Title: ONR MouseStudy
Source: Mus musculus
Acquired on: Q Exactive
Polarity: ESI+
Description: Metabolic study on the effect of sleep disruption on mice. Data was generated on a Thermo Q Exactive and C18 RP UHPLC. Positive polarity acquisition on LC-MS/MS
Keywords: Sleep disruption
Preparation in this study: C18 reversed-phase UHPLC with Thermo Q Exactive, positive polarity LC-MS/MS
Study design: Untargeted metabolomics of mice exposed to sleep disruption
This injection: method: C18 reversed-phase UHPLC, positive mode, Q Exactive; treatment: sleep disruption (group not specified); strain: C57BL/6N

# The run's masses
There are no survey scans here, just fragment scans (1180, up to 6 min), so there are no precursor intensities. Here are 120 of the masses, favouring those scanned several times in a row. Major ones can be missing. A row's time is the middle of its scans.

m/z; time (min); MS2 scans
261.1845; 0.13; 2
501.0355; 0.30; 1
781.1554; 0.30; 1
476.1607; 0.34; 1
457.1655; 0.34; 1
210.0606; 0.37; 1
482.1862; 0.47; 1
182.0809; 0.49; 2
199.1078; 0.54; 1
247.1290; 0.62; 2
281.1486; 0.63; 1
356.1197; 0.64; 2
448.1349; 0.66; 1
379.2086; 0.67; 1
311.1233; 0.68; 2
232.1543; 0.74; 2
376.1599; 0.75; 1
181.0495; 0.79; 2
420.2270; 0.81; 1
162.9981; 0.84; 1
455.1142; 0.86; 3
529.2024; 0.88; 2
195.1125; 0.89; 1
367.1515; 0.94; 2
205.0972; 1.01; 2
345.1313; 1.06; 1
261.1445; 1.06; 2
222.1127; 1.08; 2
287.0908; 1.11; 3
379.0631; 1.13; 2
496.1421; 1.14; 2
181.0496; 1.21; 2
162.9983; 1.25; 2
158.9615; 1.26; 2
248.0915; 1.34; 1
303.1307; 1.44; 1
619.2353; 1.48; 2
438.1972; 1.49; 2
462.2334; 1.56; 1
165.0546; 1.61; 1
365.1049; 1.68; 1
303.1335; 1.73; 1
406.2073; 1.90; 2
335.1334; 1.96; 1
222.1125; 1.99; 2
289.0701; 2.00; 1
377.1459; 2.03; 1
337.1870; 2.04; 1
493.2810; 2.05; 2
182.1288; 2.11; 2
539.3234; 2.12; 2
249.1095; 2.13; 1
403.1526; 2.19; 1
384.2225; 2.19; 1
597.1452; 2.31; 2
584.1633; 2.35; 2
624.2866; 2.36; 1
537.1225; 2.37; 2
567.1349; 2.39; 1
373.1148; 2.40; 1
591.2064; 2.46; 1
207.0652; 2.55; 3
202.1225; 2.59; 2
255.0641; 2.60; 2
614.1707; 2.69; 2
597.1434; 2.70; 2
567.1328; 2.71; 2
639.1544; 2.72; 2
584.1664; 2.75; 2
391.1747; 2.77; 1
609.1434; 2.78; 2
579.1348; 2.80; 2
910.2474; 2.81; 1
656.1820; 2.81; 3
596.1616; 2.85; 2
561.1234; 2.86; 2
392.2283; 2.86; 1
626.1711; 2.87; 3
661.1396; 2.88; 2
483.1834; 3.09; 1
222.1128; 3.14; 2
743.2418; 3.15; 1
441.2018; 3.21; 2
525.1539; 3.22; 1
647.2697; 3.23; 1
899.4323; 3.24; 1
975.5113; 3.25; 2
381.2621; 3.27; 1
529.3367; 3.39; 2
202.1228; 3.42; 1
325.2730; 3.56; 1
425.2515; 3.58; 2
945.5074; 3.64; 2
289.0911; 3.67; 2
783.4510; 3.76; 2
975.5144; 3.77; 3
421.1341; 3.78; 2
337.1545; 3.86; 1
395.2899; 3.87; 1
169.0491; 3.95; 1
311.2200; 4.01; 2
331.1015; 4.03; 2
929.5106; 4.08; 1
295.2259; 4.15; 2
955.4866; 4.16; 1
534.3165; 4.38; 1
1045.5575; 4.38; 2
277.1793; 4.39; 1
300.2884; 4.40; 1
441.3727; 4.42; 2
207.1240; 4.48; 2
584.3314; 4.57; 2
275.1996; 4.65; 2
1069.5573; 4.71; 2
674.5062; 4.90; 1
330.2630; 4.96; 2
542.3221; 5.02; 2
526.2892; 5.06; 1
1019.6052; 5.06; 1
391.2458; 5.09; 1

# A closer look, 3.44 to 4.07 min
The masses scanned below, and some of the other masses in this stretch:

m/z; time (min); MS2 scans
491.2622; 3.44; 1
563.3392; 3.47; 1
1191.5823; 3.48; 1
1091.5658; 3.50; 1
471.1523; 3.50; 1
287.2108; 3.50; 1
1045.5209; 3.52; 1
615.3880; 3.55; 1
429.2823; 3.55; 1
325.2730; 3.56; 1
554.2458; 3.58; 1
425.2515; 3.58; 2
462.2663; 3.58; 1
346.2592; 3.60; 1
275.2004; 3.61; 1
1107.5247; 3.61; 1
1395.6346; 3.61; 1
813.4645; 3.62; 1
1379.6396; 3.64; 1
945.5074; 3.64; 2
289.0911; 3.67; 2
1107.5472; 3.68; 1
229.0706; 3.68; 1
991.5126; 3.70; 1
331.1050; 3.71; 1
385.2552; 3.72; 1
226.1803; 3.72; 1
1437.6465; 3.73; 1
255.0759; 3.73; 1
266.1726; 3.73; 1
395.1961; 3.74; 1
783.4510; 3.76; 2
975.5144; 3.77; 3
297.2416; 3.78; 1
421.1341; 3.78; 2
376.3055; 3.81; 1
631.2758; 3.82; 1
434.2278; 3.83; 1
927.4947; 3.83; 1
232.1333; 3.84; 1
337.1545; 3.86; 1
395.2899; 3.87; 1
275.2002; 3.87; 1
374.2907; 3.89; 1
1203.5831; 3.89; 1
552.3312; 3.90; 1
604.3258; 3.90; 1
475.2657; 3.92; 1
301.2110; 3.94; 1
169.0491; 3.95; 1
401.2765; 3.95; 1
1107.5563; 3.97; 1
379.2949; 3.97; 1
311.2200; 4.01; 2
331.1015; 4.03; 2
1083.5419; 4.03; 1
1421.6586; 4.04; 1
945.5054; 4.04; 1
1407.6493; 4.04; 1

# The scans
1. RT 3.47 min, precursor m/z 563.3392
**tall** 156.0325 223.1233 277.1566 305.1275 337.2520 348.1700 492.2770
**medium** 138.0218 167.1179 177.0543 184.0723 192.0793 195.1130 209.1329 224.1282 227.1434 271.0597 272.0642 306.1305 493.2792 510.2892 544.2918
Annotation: Ion C27H51N2O8S+, likely [M+NH4]+ of C27H47NO8S; structure open. This scan alone may not settle the call. Confidence 0.80.
Ranked candidates for C27H47NO8S [M+NH4]+: CC(CCC(=O)NC(CO)CS(=O)(=O)O)C1CCC2C3C(O)CC4CC(O)CCC4(C)C3CC(O)C12C, p=38% | CC(CCC(=O)NCC(O)CS(=O)(=O)O)C1CCC2C3C(O)CC4CC(O)CCC4(C)C3CC(O)C12C (in silico), p=4% | something else, p=58%
Fragment ions: 138.0218: C3H8NO3S+ | 156.0325: C3H10NO4S+ | 167.1179: C9H15N2O+ | 177.0543: C10H9O3+ | 195.1130: C10H15N2O2+ | 223.1233: C15H15N2+ | 227.1434: C16H19O+ | 277.1566: C12H25N2O3S+ | 492.2770: C27H42NO5S+ | 510.2892: C27H44NO6S+ loss of 2 H2O + NH3

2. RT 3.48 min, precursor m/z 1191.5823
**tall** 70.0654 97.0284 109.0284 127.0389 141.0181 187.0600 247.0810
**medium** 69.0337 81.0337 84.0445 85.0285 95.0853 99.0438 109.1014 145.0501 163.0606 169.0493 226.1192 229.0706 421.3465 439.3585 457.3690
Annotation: Small ions: 109.1014 C8H13+, 109.0284 C6H5O2+, 97.0284 C5H5O2+, 95.0853 C7H11+, 85.0285 C4H5O2+, 84.0445 C4H6NO+, 81.0337 C5H5O+, 70.0654 C4H8N+, 69.0337 C4H5O+. Possible markers: 70.0654 (proline immonium).

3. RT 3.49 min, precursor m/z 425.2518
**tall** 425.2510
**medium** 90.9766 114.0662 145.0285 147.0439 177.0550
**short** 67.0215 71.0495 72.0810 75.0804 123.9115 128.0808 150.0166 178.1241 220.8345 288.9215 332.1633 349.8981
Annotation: Small ions: 75.0804 C4H11O+, 72.0810 C4H10N+, 71.0495 C4H7O+.

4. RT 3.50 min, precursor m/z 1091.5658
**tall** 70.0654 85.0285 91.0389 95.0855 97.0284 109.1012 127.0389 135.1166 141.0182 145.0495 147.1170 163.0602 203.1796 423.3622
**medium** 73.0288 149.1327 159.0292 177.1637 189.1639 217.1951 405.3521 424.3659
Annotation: Small ions: 149.1327 C11H17+, 147.1170 C11H15+, 135.1166 C10H15+, 109.1012 C8H13+, 95.0855 C7H11+, 91.0389 C3H7O3+, 85.0285 C4H5O2+, 73.0288 C3H5O2+, 70.0654 C4H8N+. Possible markers: 70.0654 (proline immonium).

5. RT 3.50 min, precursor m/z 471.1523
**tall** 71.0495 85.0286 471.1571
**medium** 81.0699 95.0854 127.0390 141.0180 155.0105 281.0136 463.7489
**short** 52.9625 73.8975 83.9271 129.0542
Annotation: Small ions: 127.0390 C6H7O3+, 95.0854 C7H11+, 85.0286 C4H5O2+, 81.0699 C6H9+, 71.0495 C4H7O+. Ranked ion formulas (unconfirmed): C18H31O12S+ 0.47.

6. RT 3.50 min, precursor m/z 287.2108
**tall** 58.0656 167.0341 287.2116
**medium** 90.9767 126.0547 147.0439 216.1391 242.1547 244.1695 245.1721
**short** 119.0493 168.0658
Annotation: Small ions: 58.0656 C3H8N+. Ranked ion formulas (unconfirmed): C18H27N2O+ 0.32.

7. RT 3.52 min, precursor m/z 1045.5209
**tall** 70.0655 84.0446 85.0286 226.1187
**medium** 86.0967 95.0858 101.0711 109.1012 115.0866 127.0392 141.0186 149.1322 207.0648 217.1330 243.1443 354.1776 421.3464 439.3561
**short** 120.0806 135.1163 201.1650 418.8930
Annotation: Small ions: 149.1322 C11H17+, 141.0186 C6H5O4+, 127.0392 C6H7O3+, 115.0866 C5H11N2O+, 109.1012 C8H13+, 101.0711 C4H9N2O+, 95.0858 C7H11+, 86.0967 C5H12N+, 85.0286 C4H5O2+, 84.0446 C4H6NO+, 70.0655 C4H8N+. Possible markers: 84.0446 (glutamate or glutamine fragment), 70.0655 (proline immonium).

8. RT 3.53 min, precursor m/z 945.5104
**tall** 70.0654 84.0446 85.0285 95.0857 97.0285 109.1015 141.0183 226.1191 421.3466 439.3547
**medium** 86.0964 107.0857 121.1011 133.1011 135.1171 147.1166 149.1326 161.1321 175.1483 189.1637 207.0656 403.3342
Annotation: Small ions: 161.1321 C12H17+, 149.1326 C11H17+, 147.1166 C11H15+, 135.1171 C10H15+, 133.1011 C10H13+, 121.1011 C9H13+, 109.1015 C8H13+, 107.0857 C8H11+, 97.0285 C5H5O2+, 95.0857 C7H11+, 86.0964 C5H12N+, 85.0285 C4H5O2+, 84.0446 C4H6NO+, 70.0654 C4H8N+. Possible markers: 84.0446 (glutamate or glutamine fragment), 70.0654 (proline immonium).

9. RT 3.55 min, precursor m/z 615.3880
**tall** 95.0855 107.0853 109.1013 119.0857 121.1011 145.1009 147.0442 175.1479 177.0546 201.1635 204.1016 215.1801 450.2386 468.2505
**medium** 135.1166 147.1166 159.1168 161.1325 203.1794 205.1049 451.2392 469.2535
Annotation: Composition C36H55O8+; not identified further. This ion alone may not settle the call. Confidence 0.92.
Fragment ions: 95.0855: C7H11+ | 107.0853: C8H11+ | 109.1013: C8H13+ | 119.0857: C9H11+ | 121.1011: C9H13+ | 135.1166: C10H15+ | 145.1009: C11H13+ | 147.0442: C9H7O2+ | 147.1166: C11H15+ | 159.1168: C12H15+ | 161.1325: C12H17+ | 175.1479: C13H19+ | 177.0546: C10H9O3+ | 201.1635: C15H21+ | 203.1794: C15H23+ | 215.1801: C16H23+ | 468.2505: C28H36O6+•

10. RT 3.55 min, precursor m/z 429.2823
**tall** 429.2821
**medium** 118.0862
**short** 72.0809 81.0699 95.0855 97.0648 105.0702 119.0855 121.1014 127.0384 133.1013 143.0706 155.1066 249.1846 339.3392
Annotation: Small ions: 143.0706 C7H11O3+, 133.1013 C10H13+, 121.1014 C9H13+, 119.0855 C9H11+, 118.0862 C5H12NO2+, 105.0702 C8H9+, 97.0648 C6H9O+, 95.0855 C7H11+, 81.0699 C6H9+, 72.0809 C4H10N+.

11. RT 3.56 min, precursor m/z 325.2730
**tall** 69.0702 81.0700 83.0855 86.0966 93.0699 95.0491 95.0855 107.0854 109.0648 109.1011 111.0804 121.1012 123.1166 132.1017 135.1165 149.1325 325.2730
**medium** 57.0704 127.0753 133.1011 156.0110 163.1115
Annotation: Small ions: 149.1325 C11H17+, 135.1165 C10H15+, 123.1166 C9H15+, 121.1012 C9H13+, 109.1011 C8H13+, 109.0648 C7H9O+, 107.0854 C8H11+, 95.0855 C7H11+, 95.0491 C6H7O+, 93.0699 C7H9+, 86.0966 C5H12N+, 83.0855 C6H11+, 81.0700 C6H9+, 69.0702 C5H9+, 57.0704 C4H9+. Possible markers: 86.0966 (leucine or isoleucine immonium).

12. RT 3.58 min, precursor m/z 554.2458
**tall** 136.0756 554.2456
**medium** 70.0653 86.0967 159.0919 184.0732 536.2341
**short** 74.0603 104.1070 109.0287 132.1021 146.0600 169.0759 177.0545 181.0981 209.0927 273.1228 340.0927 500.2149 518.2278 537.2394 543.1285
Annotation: Neutral losses: H2O to 536.2341. Small ions: 159.0919 C10H11N2+, 132.1021 C6H14NO2+, 109.0287 C6H5O2+, 104.1070 C5H14NO+, 86.0967 C5H12N+, 70.0653 C4H8N+. Possible markers: 159.0919 (tryptophan immonium), 104.1070 (choline), 70.0653 (proline immonium). Ranked ion formulas (unconfirmed): C27H37N3NaO8+ 0.14.

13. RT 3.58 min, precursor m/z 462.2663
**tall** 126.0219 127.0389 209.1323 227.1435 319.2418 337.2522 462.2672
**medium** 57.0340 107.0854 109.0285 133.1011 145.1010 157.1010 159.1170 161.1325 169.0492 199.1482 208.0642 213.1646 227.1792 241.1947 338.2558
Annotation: Tentative composition C26H40NO4S+. Confidence 0.64.
Fragment ions: 57.0340: C3H5O+ | 107.0854: C8H11+ | 109.0285: C6H5O2+ | 126.0219: C2H8NO3S+ | 127.0389: C6H7O3+ | 133.1011: C10H13+ | 145.1010: C11H13+ | 157.1010: C12H13+ | 159.1170: C12H15+ | 161.1325: C12H17+ | 169.0492: C8H9O4+ | 199.1482: C15H19+ | 208.0642: C7H14NO4S+ | 209.1323: C16H17+ | 213.1646: C16H21+ | 227.1435: C16H19O+ | 227.1792: C17H23+ | 241.1947: C18H25+ | 319.2418: C24H31+ | 337.2522: C24H33O+ | 462.2672: precursor

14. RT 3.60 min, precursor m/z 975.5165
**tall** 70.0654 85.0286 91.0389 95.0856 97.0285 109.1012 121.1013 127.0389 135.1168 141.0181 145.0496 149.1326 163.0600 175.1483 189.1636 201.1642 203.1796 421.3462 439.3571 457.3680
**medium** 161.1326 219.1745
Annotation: Small ions: 161.1326 C12H17+, 149.1326 C11H17+, 135.1168 C10H15+, 121.1013 C9H13+, 109.1012 C8H13+, 97.0285 C5H5O2+, 95.0856 C7H11+, 91.0389 C3H7O3+, 85.0286 C4H5O2+, 70.0654 C4H8N+. Possible markers: 70.0654 (proline immonium).

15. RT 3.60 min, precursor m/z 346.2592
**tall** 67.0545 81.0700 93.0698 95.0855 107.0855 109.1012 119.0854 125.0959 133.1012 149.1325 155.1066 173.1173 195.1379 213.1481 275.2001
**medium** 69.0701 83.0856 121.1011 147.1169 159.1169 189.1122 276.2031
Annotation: Ion C18H36NO5+, likely [M+NH4]+ of C18H32O5; structure open. Confidence 0.99.
Fragment ions: 67.0545: C5H7+ | 69.0701: C5H9+ | 81.0700: C6H9+ | 83.0856: C6H11+ | 93.0698: C7H9+ | 95.0855: C7H11+ | 107.0855: C8H11+ | 109.1012: C8H13+ | 119.0854: C9H11+ | 121.1011: C9H13+ | 125.0959: C8H13O+ | 133.1012: C10H13+ | 147.1169: C11H15+ | 149.1325: C11H17+ | 155.1066: C9H15O2+ | 159.1169: C12H15+ | 173.1173: C9H17O3+ | 189.1122: C9H17O4+ | 213.1481: C12H21O3+ | 275.2001: C18H27O2+

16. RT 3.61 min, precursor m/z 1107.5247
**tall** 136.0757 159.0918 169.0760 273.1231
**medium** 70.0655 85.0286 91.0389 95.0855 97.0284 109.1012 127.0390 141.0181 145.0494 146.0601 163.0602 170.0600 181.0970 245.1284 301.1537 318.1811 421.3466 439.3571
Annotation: Small ions: 159.0918 C10H11N2+, 127.0390 C6H7O3+, 109.1012 C8H13+, 95.0855 C7H11+, 91.0389 C3H7O3+, 85.0286 C4H5O2+, 70.0655 C4H8N+. Possible markers: 159.0918 (tryptophan immonium).

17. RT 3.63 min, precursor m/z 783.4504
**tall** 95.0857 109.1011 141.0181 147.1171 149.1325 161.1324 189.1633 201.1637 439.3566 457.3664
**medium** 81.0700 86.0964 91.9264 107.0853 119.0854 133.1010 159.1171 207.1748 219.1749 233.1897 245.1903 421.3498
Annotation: Small ions: 161.1324 C12H17+, 159.1171 C12H15+, 149.1325 C11H17+, 147.1171 C11H15+, 133.1010 C10H13+, 119.0854 C9H11+, 109.1011 C8H13+, 107.0853 C8H11+, 95.0857 C7H11+, 86.0964 C5H12N+, 81.0700 C6H9+.

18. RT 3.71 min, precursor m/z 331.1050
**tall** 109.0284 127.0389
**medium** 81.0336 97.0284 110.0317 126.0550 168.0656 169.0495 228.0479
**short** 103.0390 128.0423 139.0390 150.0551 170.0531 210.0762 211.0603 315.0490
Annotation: Small ions: 126.0550 C6H8NO2+, 109.0284 C6H5O2+, 81.0336 C5H5O+.

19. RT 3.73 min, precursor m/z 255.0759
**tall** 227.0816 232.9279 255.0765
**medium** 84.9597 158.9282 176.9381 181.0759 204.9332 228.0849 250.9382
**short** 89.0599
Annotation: Ion C14H11N2O3+, likely [M+H]+ of C14H10N2O3; structure open.

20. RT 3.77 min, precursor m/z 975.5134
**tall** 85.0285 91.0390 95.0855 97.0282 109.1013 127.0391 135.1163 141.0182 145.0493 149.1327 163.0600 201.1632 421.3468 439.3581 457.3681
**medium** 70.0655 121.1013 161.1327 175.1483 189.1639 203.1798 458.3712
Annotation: Small ions: 161.1327 C12H17+, 149.1327 C11H17+, 135.1163 C10H15+, 127.0391 C6H7O3+, 121.1013 C9H13+, 109.1013 C8H13+, 95.0855 C7H11+, 91.0390 C3H7O3+, 85.0285 C4H5O2+, 70.0655 C4H8N+. Possible markers: 70.0655 (proline immonium).

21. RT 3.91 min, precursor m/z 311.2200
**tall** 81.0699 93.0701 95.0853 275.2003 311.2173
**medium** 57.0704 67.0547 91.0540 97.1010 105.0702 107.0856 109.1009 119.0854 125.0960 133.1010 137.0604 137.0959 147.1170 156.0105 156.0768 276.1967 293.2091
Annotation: Neutral losses: H2O to 293.2091, 2 H2O to 275.2003. Small ions: 147.1170 C11H15+, 133.1010 C10H13+, 119.0854 C9H11+, 109.1009 C8H13+, 107.0856 C8H11+, 105.0702 C8H9+, 97.1010 C7H13+, 95.0853 C7H11+, 93.0701 C7H9+, 91.0540 C7H7+, 81.0699 C6H9+, 67.0547 C5H7+, 57.0704 C4H9+. Possible markers: 91.0540 (benzyl or tropylium).

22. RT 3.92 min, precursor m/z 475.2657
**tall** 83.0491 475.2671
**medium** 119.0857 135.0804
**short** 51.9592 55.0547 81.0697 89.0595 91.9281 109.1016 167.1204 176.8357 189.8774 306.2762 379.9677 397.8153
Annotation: Tentative composition C25H40NaO7+. This ion alone may not settle the call. Confidence 0.58.
Fragment ions: 55.0547: C4H7+ | 81.0697: C6H9+ | 83.0491: C5H7O+ | 109.1016: C8H13+ | 119.0857: C9H11+ | 135.0804: C9H11O+ | 475.2671: precursor

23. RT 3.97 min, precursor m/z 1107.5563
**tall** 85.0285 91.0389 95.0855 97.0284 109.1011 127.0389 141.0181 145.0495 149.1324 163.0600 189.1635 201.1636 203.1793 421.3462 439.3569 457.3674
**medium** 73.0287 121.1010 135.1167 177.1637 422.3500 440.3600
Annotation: Tentatively CC1(C)CC2C3=CCC4C5(C)CCC(OC6OC(C(=O)O)C(O)C(O)C6OC6OC(CO)C(O)C(O)C6OC6OC(CO)C(O)C(O)C6O)C(C)(CO)C5CCC4(C)C3(C)CCC2(C)C(OC2OCC(O)C(O)C2O)C1O or a related isomer (C53H86O24, [M+H]+). Confidence 0.53. Class: Prenol lipids.
Fragment ions: 73.0287: C3H5O2+ | 85.0285: C4H5O2+ | 91.0389: C3H7O3+ | 95.0855: C7H11+ | 97.0284: C5H5O2+ | 109.1011: C8H13+ | 121.1010: C9H13+ | 127.0389: C6H7O3+ | 135.1167: C10H15+ | 141.0181: C6H5O4+ | 145.0495: C6H9O4+ | 149.1324: C11H17+ | 163.0600: C6H11O5+ | 177.1637: C13H21+ | 189.1635: C14H21+ | 201.1636: C15H21+ | 203.1793: C15H23+ | 421.3462: C30H45O+ | 439.3569: C30H47O2+ | 457.3674: C30H49O3+

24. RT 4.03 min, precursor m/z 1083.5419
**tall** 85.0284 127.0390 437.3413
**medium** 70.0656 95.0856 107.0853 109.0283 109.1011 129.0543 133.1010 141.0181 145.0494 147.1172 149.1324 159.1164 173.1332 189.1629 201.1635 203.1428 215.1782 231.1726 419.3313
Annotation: Tentative composition C54H83O22+. Confidence 0.86. Class: Prenol lipids.
Fragment ions: 85.0284: C4H5O2+ | 95.0856: C7H11+ | 107.0853: C8H11+ | 109.0283: C6H5O2+ | 109.1011: C8H13+ | 127.0390: C6H7O3+ | 129.0543: C6H9O3+ | 133.1010: C10H13+ | 141.0181: C6H5O4+ | 145.0494: C6H9O4+ | 147.1172: C11H15+ | 149.1324: C11H17+ | 159.1164: C12H15+ | 173.1332: C13H17+ | 189.1629: C14H21+ | 201.1635: C15H21+ | 203.1428: C14H19O+ | 215.1782: C16H23+ | 419.3313: C30H43O+ | 437.3413: C30H45O2+

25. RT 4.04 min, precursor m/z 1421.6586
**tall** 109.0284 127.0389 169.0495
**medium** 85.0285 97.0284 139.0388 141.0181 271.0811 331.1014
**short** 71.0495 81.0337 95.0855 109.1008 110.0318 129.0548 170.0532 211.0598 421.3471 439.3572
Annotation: Small ions: 97.0284 C5H5O2+, 85.0285 C4H5O2+.

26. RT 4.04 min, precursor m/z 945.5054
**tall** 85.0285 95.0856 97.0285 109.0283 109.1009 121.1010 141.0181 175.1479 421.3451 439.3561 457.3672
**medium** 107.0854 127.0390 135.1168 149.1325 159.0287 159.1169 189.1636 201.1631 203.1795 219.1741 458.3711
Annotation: Ion C47H77O19+, likely [M+H]+ of C47H76O19; structure open. Confidence 0.97.
Ranked candidates for C47H76O19 [M+H]+: Kudzusaponin SA2, CC1(C)CC2C3=CCC4C5(C)CCC(OC6OC(C(=O)O)C(O)C(O)C6OC6OC(CO)C(O)C(O)C6O)C(C)(CO)C5CCC4(C)C3(C)CCC2(C)C(OC2OCC(O)C(O)C2O)C1O, p=15% | something else, p=85%
Fragment ions: 85.0285: C4H5O2+ | 95.0856: C7H11+ | 97.0285: C5H5O2+ | 107.0854: C8H11+ | 109.0283: C6H5O2+ | 109.1009: C8H13+ | 121.1010: C9H13+ | 127.0390: C6H7O3+ | 135.1168: C10H15+ | 141.0181: C6H5O4+ | 149.1325: C11H17+ | 159.0287: C6H7O5+ | 159.1169: C12H15+ | 175.1479: C13H19+ | 189.1636: C14H21+ | 201.1631: C15H21+ | 203.1795: C15H23+ | 219.1741: C15H23O+ | 421.3451: C30H45O+ | 439.3561: C30H47O2+ | 457.3672: C30H49O3+

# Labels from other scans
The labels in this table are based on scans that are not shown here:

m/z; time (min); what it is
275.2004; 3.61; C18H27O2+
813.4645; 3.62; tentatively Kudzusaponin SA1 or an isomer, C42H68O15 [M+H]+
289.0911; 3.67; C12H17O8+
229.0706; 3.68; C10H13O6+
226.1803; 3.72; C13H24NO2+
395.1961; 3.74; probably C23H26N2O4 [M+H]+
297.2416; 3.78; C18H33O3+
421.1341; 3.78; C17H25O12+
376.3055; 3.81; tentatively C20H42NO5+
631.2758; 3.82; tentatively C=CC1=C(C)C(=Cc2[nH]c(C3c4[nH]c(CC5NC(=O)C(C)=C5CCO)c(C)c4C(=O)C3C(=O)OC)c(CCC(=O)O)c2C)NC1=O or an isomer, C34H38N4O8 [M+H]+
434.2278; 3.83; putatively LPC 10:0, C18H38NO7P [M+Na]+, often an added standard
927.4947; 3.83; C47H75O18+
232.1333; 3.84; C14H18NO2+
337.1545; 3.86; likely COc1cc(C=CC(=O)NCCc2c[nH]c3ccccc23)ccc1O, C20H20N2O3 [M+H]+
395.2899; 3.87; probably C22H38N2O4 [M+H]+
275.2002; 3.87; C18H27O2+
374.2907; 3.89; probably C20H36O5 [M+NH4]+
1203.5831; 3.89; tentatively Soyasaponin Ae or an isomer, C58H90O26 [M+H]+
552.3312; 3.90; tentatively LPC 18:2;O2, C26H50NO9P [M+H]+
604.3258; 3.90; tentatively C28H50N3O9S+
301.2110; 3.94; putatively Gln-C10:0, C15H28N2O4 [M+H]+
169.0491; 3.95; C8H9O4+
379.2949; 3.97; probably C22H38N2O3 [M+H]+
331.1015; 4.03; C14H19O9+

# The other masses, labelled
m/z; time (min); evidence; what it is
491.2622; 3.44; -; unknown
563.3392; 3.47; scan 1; probably C27H47NO8S [M+NH4]+
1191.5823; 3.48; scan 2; unknown
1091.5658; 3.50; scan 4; unknown
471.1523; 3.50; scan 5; unknown
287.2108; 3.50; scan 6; unknown
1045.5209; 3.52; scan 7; unknown
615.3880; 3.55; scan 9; probably C36H55O8+
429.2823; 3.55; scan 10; unknown
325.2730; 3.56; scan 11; unknown
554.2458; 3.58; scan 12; unknown
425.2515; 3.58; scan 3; unknown
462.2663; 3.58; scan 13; tentatively C26H40NO4S+
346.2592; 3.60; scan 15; probably C18H32O5 [M+NH4]+
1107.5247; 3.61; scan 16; unknown
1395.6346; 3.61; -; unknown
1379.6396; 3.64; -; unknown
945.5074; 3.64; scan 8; unknown
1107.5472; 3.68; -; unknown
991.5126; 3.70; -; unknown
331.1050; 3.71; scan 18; unknown
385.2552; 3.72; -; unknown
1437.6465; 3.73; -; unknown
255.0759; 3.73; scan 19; probably C14H10N2O3 [M+H]+
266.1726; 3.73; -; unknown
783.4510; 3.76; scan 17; unknown
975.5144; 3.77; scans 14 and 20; unknown
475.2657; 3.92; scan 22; tentatively C25H40NaO7+
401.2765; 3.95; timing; probably [M+Na]+ of the molecule that gives 379.2949 (C22H38N2O3)
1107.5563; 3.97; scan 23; tentatively CC1(C)CC2C3=CCC4C5(C)CCC(OC6OC(C(=O)O)C(O)C(O)C6OC6OC(CO)C(O)C(O)C6OC6OC(CO)C(O)C(O)C6O)C(C)(CO)C5CCC4(C)C3(C)CCC2(C)C(OC2OCC(O)C(O)C2O)C1O or an isomer, C53H86O24 [M+H]+
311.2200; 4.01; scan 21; unknown
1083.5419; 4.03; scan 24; tentatively C54H83O22+
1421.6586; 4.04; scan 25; unknown
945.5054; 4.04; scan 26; probably C47H76O19 [M+H]+
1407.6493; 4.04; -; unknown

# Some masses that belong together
- At 3.97 min, 2 masses probably come from one molecule, C22H38N2O3: 379.2949 [M+H]+ and 401.2765 [M+Na]+.